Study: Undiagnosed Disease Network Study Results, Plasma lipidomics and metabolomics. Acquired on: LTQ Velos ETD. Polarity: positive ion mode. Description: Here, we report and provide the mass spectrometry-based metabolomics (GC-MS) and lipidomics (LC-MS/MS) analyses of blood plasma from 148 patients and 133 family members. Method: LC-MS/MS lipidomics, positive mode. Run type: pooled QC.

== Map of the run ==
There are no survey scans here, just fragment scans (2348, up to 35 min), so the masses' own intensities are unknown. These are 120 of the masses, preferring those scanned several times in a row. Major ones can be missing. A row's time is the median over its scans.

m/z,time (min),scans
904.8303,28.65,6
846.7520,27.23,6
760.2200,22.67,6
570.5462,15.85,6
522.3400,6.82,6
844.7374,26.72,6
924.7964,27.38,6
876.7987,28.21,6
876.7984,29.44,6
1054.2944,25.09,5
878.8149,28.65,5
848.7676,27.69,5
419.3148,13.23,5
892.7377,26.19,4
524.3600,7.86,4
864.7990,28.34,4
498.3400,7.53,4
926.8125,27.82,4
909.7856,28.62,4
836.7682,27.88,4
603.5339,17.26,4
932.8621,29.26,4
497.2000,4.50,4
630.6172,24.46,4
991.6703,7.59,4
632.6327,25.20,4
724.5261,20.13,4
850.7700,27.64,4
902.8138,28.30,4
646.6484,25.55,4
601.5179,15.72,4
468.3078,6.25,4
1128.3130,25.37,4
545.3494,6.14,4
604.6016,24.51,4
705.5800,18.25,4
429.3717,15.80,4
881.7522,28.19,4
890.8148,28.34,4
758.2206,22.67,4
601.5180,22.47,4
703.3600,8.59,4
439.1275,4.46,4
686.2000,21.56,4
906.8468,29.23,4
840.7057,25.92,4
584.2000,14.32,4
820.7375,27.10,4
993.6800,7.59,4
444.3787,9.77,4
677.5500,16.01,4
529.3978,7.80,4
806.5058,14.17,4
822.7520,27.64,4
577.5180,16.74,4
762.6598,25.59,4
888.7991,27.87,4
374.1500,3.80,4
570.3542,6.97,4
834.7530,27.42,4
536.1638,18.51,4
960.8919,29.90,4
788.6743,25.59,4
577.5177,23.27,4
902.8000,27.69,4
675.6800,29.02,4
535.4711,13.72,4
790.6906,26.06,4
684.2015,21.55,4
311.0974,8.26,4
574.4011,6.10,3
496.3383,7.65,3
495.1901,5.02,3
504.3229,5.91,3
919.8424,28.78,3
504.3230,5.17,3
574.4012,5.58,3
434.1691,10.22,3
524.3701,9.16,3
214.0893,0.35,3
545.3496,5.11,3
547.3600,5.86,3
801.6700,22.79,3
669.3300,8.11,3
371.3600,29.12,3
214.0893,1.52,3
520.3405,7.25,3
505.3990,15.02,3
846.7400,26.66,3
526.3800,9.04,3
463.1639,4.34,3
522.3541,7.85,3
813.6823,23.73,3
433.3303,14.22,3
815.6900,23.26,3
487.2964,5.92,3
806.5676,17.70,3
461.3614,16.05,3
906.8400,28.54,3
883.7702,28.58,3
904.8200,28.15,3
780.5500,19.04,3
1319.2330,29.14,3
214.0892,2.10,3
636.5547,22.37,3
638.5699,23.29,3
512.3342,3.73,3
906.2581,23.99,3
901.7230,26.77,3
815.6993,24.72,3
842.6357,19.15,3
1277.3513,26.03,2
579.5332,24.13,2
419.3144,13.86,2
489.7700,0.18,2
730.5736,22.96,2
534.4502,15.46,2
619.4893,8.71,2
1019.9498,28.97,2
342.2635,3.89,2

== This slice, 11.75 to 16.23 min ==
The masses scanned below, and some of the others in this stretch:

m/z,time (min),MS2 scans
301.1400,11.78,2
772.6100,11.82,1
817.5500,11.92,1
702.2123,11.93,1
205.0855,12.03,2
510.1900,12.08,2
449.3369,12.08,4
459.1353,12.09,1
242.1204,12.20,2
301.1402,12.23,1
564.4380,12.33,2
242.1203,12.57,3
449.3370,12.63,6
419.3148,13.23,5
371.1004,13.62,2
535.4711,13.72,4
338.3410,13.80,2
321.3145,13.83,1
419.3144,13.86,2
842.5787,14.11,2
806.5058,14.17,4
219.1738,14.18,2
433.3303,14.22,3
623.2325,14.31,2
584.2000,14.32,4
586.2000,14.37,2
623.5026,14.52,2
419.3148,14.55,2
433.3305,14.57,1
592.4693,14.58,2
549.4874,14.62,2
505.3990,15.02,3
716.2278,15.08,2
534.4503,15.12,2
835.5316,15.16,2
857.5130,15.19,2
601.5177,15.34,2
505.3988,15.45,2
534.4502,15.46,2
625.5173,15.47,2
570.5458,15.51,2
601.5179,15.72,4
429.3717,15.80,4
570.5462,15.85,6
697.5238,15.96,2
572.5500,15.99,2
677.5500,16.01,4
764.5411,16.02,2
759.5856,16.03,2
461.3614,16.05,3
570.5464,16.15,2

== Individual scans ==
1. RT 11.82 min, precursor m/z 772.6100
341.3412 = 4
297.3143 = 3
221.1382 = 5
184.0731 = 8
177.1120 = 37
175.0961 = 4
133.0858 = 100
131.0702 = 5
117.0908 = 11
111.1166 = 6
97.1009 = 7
[M+NH4]+ of C40H82O12; a weak lead is CCCCCCCCCCCCCCCCCCOCCOCCOCCOCCOCCOCCOCCOCCOCCOCCOCCO or something close to it. Class: Organooxygen compounds.
Fragment ions:
- 341.3412: C22H45O2+
- 221.1382: C10H21O5+
- 177.1120: C8H17O4+
- 133.0858: C6H13O3+
- 131.0702: C6H11O3+
- 117.0908: C6H13O2+
- 111.1166: C8H15+
- 97.1009: C7H13+

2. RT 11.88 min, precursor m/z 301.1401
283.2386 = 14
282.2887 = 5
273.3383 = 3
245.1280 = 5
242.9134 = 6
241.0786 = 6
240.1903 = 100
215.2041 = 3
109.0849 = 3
Best ion formula, uncertain: C16H22NaO4+. This scan alone may not settle the call.

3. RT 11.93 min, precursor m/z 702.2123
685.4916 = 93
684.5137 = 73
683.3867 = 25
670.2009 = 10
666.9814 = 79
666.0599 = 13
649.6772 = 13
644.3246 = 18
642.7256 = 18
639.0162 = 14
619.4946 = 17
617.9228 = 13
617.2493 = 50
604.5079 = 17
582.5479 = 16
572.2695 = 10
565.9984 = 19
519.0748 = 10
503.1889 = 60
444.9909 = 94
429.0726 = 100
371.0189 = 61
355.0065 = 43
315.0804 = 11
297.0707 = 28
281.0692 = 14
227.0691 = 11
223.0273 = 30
Reads as siloxane background ion. This scan alone may not settle the call.

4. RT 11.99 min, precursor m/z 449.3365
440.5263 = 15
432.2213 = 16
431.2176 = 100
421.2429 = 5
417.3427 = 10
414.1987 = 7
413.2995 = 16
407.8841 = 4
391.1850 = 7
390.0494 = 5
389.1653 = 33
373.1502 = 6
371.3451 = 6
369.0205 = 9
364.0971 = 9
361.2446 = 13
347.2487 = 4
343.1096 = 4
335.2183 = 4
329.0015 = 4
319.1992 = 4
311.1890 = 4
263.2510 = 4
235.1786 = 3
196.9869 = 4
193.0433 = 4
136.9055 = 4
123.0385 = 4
Best ion formula, uncertain: C26H45N2O4+. This scan alone may not settle the call. Much of the strong signal is not assigned to this ion.

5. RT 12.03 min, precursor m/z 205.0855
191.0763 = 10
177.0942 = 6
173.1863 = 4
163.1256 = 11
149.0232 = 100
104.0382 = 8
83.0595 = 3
Best ion formula, uncertain: C12H13O3+.
Fragment ions:
- 149.0232: C8H5O3+ (loss of C4H8)

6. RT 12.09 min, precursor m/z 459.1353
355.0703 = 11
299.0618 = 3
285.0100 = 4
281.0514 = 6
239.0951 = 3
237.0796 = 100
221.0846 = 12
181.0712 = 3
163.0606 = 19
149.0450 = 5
Candidate ion formulas, none certain: C18H27N4O6S2+, score 0.28.

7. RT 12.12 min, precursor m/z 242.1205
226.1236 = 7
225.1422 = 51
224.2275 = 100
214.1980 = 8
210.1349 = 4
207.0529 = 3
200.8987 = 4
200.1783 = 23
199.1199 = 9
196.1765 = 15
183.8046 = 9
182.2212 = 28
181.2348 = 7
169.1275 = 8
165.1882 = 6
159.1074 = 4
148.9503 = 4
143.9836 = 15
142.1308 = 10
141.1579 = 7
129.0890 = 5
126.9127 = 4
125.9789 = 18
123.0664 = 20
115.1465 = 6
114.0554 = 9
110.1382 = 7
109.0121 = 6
By mass alone: 114.0554 C5H8NO2+.

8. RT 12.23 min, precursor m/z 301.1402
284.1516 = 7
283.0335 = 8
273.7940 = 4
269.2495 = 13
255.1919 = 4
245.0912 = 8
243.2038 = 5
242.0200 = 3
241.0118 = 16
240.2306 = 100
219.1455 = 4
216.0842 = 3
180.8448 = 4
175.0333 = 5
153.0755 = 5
The ion is C16H22NaO4+. This scan alone may not settle the call.

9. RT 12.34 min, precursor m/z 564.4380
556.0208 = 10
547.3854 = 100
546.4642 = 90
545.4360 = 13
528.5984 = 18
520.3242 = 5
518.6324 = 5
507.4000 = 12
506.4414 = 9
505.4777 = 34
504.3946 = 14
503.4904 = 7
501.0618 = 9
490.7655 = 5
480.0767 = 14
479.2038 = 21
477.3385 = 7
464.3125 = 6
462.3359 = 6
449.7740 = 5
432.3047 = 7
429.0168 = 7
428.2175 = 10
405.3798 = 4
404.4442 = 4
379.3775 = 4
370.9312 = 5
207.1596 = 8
The ion is C30H63NO6P+. This scan alone may not settle the call. Much of the strong signal is not assigned to this ion.

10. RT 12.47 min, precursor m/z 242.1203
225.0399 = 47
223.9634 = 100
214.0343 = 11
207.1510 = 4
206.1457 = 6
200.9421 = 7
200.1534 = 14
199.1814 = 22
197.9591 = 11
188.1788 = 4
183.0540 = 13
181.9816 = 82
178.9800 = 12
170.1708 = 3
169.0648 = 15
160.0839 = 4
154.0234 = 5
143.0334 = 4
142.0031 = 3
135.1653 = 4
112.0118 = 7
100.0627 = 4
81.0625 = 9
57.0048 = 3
Best ion formula, uncertain: C12H20NO2S+. This scan alone may not settle the call. Much of the strong signal is not assigned to this ion.

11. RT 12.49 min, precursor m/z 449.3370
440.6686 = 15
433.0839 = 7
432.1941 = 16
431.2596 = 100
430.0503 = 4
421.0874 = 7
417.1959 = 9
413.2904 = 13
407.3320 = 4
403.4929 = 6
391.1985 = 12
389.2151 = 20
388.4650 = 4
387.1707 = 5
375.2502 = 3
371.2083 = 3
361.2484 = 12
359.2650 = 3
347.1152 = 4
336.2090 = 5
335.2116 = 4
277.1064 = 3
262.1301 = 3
Best ion formula, uncertain: C26H45N2O4+. This scan alone may not settle the call. Much of the strong signal is not assigned to this ion.

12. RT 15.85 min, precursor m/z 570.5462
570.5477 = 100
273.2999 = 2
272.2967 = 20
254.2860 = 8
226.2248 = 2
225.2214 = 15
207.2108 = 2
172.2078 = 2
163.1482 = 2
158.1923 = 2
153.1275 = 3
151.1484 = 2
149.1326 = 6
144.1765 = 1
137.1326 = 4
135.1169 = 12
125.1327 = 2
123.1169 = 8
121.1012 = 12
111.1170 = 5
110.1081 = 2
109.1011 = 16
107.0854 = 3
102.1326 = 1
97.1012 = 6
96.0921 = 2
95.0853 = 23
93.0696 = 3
By mass alone: 163.1482 C12H19+, 153.1275 C10H17O+, 151.1484 C11H19+, 149.1326 C11H17+, 137.1326 C10H17+, 135.1169 C10H15+, 125.1327 C9H17+, 123.1169 C9H15+, 121.1012 C9H13+, 111.1170 C8H15+, 109.1011 C8H13+, 107.0854 C8H11+, 97.1012 C7H13+, 95.0853 C7H11+, 93.0696 C7H9+.

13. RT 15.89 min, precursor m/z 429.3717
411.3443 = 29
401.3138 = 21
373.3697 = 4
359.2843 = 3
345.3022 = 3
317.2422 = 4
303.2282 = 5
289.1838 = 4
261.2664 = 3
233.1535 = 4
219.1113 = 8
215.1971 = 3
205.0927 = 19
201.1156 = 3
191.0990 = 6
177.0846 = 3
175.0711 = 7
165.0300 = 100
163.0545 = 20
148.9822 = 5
The ion is C29H49O2+. This scan alone may not settle the call. Much of the strong signal is not assigned to this ion.

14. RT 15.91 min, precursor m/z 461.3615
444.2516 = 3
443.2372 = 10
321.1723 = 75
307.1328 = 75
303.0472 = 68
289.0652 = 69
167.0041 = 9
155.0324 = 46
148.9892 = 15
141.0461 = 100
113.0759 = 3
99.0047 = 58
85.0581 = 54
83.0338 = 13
Best ion formula, uncertain: C29H49O4+. This scan alone may not settle the call. Much of the strong signal is not assigned to this ion.

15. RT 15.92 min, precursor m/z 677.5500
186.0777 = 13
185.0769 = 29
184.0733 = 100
Reads as inorganic or metal-containing ion. This scan alone may not settle the call.

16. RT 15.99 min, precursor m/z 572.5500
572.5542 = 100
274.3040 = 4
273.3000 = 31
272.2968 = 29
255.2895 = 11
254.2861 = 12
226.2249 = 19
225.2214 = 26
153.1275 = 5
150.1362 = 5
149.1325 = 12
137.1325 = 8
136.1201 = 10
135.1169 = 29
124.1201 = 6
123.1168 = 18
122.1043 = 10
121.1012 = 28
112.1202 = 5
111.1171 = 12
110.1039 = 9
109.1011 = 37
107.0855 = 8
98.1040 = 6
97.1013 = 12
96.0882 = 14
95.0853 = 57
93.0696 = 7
By mass alone: 153.1275 C10H17O+, 149.1325 C11H17+, 137.1325 C10H17+, 135.1169 C10H15+, 123.1168 C9H15+, 121.1012 C9H13+, 111.1171 C8H15+, 109.1011 C8H13+, 107.0855 C8H11+, 97.1013 C7H13+, 95.0853 C7H11+, 93.0696 C7H9+.

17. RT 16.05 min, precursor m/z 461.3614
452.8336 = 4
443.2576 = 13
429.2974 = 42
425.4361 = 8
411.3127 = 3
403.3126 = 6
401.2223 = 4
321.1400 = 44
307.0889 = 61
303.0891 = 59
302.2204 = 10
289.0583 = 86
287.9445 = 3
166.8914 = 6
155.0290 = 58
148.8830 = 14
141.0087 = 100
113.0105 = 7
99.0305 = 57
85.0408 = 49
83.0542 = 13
The ion is C29H49O4+. This scan alone may not settle the call. Much of the strong signal is not assigned to this ion.

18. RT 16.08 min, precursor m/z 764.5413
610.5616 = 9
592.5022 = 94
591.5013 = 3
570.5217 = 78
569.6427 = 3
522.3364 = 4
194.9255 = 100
Best ion formula, uncertain: C40H79NO10P+. This scan alone may not settle the call.

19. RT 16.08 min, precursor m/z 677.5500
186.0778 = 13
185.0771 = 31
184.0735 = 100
Reads as inorganic or metal-containing ion. This scan alone may not settle the call.

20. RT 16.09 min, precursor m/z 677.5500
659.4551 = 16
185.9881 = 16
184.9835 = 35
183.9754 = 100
Reads as inorganic or metal-containing ion. This scan alone may not settle the call.

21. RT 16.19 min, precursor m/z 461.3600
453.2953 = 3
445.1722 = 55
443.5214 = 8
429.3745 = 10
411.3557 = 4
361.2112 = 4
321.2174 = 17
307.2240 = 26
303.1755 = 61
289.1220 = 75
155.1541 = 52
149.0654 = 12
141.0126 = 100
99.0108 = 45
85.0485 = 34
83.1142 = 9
Best ion formula, uncertain: C29H49O4+. This scan alone may not settle the call. Much of the strong signal is not assigned to this ion.

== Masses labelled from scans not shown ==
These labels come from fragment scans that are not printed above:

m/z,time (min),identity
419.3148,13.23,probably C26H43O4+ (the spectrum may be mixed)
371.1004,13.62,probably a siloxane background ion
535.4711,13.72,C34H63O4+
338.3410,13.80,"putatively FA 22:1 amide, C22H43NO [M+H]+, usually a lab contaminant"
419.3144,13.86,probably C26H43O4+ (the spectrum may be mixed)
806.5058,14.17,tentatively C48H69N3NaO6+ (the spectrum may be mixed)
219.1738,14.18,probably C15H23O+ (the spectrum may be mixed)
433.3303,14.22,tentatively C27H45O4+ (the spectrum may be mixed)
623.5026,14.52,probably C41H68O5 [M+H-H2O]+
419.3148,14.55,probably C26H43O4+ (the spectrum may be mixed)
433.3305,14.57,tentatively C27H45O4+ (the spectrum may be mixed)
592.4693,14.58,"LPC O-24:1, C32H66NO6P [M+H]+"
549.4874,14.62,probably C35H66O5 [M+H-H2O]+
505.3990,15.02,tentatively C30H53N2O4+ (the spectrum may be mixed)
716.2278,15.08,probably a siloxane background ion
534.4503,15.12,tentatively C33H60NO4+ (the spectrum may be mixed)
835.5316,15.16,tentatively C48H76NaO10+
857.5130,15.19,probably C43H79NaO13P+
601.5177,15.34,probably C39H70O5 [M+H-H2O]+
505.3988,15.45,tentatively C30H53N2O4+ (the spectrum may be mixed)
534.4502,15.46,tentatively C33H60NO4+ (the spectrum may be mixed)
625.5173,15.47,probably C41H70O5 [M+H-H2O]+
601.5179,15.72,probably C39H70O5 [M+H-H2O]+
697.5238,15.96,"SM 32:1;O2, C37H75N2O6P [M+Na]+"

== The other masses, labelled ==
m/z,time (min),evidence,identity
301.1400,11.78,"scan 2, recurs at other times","tentatively C16H22NaO4+ (perhaps background, or a peak's tail)"
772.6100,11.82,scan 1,"tentatively CCCCCCCCCCCCCCCCCCOCCOCCOCCOCCOCCOCCOCCOCCOCCOCCOCCO or an isomer, C40H82O12 [M+NH4]+, usually a lab contaminant"
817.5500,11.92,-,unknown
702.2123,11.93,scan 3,probably a siloxane background ion
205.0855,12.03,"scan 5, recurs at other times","tentatively C12H13O3+ (perhaps background, or a peak's tail)"
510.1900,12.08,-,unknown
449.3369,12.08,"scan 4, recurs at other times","tentatively C26H45N2O4+ (the spectrum may be mixed) (perhaps background, or a peak's tail)"
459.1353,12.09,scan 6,unknown
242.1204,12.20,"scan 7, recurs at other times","unknown (perhaps background, or a peak's tail)"
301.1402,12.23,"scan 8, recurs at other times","probably C16H22NaO4+ (perhaps background, or a peak's tail)"
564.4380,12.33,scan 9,probably C30H63NO6P+ (the spectrum may be mixed)
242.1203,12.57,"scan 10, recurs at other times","tentatively C12H20NO2S+ (the spectrum may be mixed) (perhaps background, or a peak's tail)"
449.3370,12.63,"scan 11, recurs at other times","tentatively C26H45N2O4+ (the spectrum may be mixed) (perhaps background, or a peak's tail)"
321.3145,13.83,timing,"probably [M+H-NH3]+ of the molecule that gives 338.3410 (putatively FA 22:1 amide), usually a lab contaminant"
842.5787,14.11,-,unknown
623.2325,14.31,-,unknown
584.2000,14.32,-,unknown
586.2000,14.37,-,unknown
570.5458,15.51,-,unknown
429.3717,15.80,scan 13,probably C29H49O2+ (the spectrum may be mixed)
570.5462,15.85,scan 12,unknown
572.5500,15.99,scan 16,unknown
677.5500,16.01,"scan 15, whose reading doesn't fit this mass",unknown
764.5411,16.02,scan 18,tentatively C40H79NO10P+
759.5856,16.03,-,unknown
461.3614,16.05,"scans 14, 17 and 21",tentatively C29H49O4+ (the spectrum may be mixed)
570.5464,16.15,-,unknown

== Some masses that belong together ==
- At 13.80 min, 2 masses probably come from one molecule, putatively FA 22:1 amide (C22H43NO), usually a lab contaminant: 338.3410 [M+H]+ and 321.3145 [M+H-NH3]+.